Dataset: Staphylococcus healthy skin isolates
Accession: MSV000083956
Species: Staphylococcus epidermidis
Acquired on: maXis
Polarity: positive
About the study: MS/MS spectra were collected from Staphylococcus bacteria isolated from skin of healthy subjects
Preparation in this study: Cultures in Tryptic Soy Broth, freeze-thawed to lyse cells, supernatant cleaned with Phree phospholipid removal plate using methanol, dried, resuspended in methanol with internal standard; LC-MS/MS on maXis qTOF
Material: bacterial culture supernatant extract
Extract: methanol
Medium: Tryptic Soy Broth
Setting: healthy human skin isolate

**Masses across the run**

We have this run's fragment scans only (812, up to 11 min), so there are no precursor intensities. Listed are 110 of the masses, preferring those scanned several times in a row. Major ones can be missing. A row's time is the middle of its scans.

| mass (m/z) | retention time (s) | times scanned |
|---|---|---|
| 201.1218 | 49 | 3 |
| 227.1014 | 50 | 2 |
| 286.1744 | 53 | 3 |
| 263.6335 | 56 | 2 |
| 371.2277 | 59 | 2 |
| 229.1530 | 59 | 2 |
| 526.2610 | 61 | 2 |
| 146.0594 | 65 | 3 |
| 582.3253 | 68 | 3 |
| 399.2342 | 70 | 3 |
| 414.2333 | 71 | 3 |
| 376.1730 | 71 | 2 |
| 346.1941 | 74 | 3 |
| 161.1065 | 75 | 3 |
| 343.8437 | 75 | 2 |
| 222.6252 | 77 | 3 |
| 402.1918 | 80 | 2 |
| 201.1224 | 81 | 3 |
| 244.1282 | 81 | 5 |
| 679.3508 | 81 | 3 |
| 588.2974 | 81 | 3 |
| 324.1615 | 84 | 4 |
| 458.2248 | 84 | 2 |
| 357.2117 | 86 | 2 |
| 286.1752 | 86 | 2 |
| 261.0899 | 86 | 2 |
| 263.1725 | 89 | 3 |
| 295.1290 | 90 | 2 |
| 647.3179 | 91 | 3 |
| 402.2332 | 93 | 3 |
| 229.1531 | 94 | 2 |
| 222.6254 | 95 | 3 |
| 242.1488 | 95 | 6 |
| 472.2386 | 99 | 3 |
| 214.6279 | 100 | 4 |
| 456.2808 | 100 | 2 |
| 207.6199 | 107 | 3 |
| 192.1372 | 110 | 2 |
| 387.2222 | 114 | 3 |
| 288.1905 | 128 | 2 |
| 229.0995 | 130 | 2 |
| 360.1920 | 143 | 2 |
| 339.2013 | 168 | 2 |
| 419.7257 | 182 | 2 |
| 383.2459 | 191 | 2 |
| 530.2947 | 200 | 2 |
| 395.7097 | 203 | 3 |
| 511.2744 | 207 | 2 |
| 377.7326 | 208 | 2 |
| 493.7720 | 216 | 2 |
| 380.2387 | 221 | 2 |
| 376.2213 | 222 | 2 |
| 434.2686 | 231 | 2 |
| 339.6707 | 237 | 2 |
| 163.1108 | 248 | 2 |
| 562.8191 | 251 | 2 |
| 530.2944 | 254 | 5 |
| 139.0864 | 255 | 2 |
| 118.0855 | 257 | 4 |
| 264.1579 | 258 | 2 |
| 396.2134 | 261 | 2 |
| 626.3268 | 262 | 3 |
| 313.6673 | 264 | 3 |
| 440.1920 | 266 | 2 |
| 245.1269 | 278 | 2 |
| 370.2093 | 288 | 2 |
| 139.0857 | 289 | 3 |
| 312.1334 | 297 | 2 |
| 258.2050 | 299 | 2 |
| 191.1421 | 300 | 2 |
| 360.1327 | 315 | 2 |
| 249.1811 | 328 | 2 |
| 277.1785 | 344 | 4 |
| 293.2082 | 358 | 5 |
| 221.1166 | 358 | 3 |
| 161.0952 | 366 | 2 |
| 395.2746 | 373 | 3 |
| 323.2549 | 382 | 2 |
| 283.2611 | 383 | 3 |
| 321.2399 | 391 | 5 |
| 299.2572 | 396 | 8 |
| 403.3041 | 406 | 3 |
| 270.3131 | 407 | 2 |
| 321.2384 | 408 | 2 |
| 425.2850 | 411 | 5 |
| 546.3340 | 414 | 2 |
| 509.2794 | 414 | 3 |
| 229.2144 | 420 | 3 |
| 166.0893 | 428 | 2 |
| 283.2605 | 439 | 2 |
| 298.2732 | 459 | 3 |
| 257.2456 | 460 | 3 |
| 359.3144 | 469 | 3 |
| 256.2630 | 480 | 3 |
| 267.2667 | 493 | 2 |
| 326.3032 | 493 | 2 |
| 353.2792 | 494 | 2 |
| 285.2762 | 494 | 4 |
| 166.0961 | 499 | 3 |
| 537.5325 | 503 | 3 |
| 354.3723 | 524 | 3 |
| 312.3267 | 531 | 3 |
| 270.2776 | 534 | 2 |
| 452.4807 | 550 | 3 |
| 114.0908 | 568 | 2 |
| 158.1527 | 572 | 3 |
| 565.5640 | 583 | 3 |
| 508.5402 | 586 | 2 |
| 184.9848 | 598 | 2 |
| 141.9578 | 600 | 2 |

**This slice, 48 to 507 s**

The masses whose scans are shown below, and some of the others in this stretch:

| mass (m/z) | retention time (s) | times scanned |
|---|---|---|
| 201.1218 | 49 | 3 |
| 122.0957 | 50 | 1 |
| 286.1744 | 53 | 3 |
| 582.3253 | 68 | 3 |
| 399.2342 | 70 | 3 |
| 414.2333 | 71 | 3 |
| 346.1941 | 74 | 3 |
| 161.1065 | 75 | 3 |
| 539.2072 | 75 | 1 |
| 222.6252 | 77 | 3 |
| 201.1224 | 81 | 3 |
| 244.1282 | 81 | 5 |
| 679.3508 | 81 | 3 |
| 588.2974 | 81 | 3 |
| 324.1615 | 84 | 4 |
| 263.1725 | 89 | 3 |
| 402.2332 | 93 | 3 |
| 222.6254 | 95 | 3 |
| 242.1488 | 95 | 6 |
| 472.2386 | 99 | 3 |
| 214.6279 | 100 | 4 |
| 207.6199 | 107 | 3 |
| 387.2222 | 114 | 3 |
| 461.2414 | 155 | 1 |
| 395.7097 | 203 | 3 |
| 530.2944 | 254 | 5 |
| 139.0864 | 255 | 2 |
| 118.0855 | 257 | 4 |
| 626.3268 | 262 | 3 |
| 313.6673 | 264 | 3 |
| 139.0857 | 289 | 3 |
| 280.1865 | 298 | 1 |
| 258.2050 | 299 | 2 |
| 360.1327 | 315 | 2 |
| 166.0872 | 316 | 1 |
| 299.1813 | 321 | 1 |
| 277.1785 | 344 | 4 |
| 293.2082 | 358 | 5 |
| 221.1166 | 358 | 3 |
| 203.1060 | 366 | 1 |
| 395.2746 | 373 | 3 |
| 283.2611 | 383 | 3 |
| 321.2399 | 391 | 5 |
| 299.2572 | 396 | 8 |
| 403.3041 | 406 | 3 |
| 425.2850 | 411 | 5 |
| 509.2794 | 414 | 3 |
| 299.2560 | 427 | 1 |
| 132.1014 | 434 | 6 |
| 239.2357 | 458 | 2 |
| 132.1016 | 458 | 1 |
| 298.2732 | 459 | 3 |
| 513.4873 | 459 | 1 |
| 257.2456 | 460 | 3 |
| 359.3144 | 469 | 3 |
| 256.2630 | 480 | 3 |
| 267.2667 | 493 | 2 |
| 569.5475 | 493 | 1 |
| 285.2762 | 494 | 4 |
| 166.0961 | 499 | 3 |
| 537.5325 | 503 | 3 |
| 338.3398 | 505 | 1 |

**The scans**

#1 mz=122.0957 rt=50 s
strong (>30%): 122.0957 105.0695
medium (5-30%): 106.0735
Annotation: Ion formula C8H12N+; adduct and structure open.

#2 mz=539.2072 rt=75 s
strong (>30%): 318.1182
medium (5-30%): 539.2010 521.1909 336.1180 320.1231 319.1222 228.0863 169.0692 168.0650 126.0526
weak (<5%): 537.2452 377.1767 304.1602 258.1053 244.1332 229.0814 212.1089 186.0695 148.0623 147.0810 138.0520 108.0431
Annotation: C21H35N2O14+; most likely C21H34N2O14 as [M+H]+. No structure assigned. Class: Organooxygen compounds.
Possible structures for C21H34N2O14 [M+H]+ (probability): 6% CC(=O)NC1C(O)OC(CO)C(OC2OC(COC(C)=O)C(O)C(OC(C)C(=O)O)C2NC(C)=O)C1O (in silico); 4% (DAG)(NAM)-None, CC(=O)NC1C(OC2C(CO)OC(O)C(NC(C)=O)C2OC(C)C(=O)O)OC(COC(C)=O)C(O)C1O; 4% (NAG)(DAM)-None, CC(=O)NC1C(OC2C(COC(C)=O)OC(O)C(NC(C)=O)C2OC(C)C(=O)O)OC(CO)C(O)C1O; 86% none of these

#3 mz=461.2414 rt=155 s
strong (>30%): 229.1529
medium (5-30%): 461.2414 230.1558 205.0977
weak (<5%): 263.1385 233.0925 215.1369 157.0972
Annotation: Fragment formulas: 229.1529 C11H21N2O3+, 205.0977 C11H13N2O2+. C20H37N4O6S+; most likely C20H36N4O6S as [M+H]+. No structure assigned. Class: Carboxylic acids and derivatives.
Possible structures for C20H36N4O6S [M+H]+ (probability): 13% CCC(C)C(NC(=O)C1CCCN1C(=O)C(CCSC)NC(=O)C(N)C(C)O)C(=O)O (in silico); 6% CSCCC(NC(=O)C(N)C(C)O)C(=O)N1CCCC1C(=O)NC(CC(C)C)C(=O)O (in silico); 81% none of these

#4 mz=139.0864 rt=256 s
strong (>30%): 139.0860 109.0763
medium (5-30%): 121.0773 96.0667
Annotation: C7H11N2O+; most likely C7H10N2O as [M+H]+. No structure assigned.
Possible structures for C7H10N2O [M+H]+ (probability): 10% 2-[methyl(1H-pyrrol-3-yl)amino]acetaldehyde, CN(CC=O)c1cc[nH]c1; 4% 1-methyl-4-(oxiran-2-ylmethyl)imidazole, Cn1cnc(CC2CO2)c1; 4% 4,4a,5,8-tetrahydro-2H-pyrido[2,3-d][1,3]oxazine, C1=CNC2=NCOCC2C1; 82% none of these

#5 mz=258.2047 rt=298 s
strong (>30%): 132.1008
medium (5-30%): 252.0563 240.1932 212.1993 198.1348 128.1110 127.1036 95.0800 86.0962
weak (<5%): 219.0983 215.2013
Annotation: C14H28NO3+; most likely C14H27NO3 as [M+H]+. No structure assigned. Class: Carboxylic acids and derivatives.

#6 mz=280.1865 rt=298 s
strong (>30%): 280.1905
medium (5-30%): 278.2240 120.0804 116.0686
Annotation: Comes out with scan 5, and the two masses fit one molecule, C14H27NO3, as [M+H]+ there and [M+Na]+ here. So this ion is probably C14H27NNaO3+.

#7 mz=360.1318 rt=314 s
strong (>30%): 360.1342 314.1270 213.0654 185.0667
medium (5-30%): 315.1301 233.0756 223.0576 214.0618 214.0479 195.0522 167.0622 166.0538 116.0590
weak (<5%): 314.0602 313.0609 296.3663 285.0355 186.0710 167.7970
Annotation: Neutral losses: CH2O2 to 314.1270. Tentatively O=C(NC(Cc1ccccc1)C(=O)O)c1nccc2c1[nH]c1ccccc12 (C21H17N3O3, [M+H]+). Class: Carboxylic acids and derivatives. A better scan would help confirm this.
Possible structures for C21H17N3O3 [M+H]+ (probability): 69% O=C(NC(Cc1ccccc1)C(=O)O)c1nccc2c1[nH]c1ccccc12; 6% O=C(NC(Cc1ccccc1)C(=O)O)c1cc2c(cn1)[nH]c1ccccc12; 25% none of these

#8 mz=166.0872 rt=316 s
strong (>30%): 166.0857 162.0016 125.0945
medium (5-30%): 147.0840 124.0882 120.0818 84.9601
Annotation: Neutral losses: CH2O2 to 120.0818. Ion formula probably C9H12NO2+. A better scan would help confirm this.

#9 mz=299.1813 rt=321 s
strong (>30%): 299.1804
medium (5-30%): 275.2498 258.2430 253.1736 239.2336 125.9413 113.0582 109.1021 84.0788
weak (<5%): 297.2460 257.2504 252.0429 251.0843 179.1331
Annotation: By mass alone: 109.1021 C8H13+, 84.0788 C5H10N+. Often a marker: 84.0788 (lysine or pipecolate immonium); isomers are possible.

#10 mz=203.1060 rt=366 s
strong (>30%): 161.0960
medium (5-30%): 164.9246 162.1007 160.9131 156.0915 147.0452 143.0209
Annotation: Assigned ions: 161.0960 C11H13O+, 147.0452 C9H7O2+. C13H15O2+; most likely C13H14O2 as [M+H]+. No structure assigned.
Possible structures for C13H14O2 [M+H]+ (probability): 44% octadecanoyl-[ACP], C=C(C)C1Cc2cc(C(C)=O)ccc2O1; 4% CC(=O)c1ccc2c(c1)C=CC(C)(C)O2; 52% none of these

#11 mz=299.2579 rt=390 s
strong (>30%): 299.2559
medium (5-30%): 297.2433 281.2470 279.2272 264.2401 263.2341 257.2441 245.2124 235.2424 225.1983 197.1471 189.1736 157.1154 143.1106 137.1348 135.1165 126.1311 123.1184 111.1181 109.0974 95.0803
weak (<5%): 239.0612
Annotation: Ion formula C18H35O3+; adduct and structure open.

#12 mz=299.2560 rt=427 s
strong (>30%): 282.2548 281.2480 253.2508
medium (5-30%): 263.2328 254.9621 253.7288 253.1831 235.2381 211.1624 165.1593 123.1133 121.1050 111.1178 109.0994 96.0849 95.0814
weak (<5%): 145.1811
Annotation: Peaks explained: 281.2480 C18H33O2+, 253.2508 C17H33O+, 111.1178 C8H15+, 109.0994 C8H13+. C18H35O3+; most likely C18H34O3 as [M+H]+. No structure assigned.

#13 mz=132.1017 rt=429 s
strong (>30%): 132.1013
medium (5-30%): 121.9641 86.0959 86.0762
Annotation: C6H14NO2+; most likely C6H13NO2 as [M+H]+. No structure assigned. Class: Carboxylic acids and derivatives.

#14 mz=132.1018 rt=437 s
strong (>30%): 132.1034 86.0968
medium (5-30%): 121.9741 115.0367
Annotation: C6H14NO2+; most likely C6H13NO2 as [M+H]+. No structure assigned. Class: Carboxylic acids and derivatives.

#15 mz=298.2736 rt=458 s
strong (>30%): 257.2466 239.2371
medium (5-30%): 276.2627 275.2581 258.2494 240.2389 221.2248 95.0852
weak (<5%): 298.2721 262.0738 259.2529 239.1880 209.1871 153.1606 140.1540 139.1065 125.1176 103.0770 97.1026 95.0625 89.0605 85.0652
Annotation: Ion formula C18H36NO2+; adduct and structure open.

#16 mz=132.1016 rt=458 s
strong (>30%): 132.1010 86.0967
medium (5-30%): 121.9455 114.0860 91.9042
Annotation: C6H14NO2+; most likely C6H13NO2 as [M+H]+. No structure assigned. Class: Carboxylic acids and derivatives.

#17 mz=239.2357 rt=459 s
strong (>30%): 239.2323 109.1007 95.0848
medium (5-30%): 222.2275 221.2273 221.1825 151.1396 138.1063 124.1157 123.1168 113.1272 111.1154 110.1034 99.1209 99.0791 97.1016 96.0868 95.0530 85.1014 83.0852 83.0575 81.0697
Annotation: Ion formula C16H31O+; adduct and structure open. Class: Fatty Acyls.

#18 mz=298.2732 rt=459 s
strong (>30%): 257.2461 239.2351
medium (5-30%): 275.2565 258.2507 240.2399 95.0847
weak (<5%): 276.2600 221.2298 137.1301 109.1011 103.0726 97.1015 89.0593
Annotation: Peaks explained: 257.2461 C16H33O2+, 239.2351 C16H31O+. Ion formula C18H36NO2+; adduct and structure open.

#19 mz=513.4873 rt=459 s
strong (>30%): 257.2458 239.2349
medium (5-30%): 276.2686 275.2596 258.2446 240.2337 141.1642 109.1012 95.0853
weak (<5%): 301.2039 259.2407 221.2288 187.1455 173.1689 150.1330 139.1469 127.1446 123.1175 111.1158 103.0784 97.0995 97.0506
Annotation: Ion formula C32H65O4+; adduct and structure open.

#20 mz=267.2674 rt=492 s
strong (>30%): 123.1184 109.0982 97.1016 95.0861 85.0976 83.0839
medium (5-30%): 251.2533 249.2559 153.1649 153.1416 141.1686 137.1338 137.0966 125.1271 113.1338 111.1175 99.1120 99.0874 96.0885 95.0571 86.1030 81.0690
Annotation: Fragment formulas: 123.1184 C9H15+, 97.1016 C7H13+, 95.0861 C7H11+, 83.0839 C6H11+. Ion formula C18H35O+; adduct and structure open.

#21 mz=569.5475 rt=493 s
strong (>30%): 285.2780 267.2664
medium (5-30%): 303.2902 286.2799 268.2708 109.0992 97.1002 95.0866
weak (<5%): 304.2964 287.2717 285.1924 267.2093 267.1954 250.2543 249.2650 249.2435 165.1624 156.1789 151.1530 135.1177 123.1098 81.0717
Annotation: Ion formula C36H73O4+; adduct and structure open.

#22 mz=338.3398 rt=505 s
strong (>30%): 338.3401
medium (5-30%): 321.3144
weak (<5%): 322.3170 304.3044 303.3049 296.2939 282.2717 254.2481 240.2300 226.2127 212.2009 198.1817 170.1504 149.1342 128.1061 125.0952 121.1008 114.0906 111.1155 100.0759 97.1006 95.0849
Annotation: C22H44NO+; most likely C22H43NO as [M+H]+. No structure assigned. Class: Fatty Acyls.

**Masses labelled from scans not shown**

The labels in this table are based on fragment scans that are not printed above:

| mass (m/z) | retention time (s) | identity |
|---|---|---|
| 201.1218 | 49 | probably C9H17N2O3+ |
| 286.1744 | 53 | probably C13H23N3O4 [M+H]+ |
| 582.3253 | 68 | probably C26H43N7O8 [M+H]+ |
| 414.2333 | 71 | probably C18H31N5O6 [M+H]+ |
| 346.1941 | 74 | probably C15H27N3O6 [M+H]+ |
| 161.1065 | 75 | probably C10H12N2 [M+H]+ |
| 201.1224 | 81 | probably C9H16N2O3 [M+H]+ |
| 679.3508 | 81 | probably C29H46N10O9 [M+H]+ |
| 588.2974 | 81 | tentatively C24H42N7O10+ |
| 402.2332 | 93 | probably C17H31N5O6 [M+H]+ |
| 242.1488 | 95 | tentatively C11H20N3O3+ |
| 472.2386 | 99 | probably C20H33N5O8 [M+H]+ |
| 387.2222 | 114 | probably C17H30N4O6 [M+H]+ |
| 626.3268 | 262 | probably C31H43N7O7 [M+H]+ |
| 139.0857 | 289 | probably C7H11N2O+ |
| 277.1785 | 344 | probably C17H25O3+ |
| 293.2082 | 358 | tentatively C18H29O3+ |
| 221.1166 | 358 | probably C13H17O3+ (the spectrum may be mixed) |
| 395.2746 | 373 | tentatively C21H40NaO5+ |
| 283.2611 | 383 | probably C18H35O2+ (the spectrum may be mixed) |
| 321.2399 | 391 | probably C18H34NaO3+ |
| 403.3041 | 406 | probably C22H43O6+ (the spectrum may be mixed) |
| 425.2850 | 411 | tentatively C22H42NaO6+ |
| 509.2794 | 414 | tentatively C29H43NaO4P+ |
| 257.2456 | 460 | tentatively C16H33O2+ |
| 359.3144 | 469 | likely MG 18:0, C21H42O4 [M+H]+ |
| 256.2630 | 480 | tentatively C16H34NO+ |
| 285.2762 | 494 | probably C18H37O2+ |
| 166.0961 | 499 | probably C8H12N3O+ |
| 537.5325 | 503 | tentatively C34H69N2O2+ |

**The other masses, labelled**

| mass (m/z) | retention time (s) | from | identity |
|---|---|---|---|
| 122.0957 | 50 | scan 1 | C8H12N+ |
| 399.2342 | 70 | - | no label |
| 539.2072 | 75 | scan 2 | probably C21H34N2O14 [M+H]+ |
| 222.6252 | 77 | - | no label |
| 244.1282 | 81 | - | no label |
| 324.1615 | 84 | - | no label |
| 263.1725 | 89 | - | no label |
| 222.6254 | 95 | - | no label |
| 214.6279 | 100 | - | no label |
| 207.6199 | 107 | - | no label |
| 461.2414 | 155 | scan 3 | probably C20H36N4O6S [M+H]+ |
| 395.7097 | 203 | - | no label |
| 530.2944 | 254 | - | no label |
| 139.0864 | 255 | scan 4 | probably C7H10N2O [M+H]+ |
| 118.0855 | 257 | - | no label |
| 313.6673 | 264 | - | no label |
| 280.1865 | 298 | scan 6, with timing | probably [M+Na]+ of the molecule that gives 258.2050 (C14H27NO3) |
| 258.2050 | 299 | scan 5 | probably C14H27NO3 [M+H]+ |
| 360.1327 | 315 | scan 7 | tentatively O=C(NC(Cc1ccccc1)C(=O)O)c1nccc2c1[nH]c1ccccc12, C21H17N3O3 [M+H]+ |
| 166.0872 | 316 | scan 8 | tentatively C9H12NO2+ |
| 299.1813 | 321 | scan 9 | no label |
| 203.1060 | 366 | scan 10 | probably C13H14O2 [M+H]+ |
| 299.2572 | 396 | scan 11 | C18H35O3+ |
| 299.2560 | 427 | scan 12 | probably C18H34O3 [M+H]+ |
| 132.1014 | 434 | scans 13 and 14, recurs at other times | probably C6H13NO2 [M+H]+ (perhaps background, or a peak's tail) |
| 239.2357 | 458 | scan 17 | C16H31O+ |
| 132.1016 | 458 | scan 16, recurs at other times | probably C6H13NO2 [M+H]+ (perhaps background, or a peak's tail) |
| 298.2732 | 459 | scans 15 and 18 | C18H36NO2+ |
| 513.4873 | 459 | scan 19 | C32H65O4+ |
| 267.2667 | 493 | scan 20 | C18H35O+ |
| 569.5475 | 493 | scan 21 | C36H73O4+ |
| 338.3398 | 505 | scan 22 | probably C22H43NO [M+H]+ |

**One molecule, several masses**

- At 299 s, 2 masses probably come from one molecule, C14H27NO3: 258.2050 [M+H]+ and 280.1865 [M+Na]+.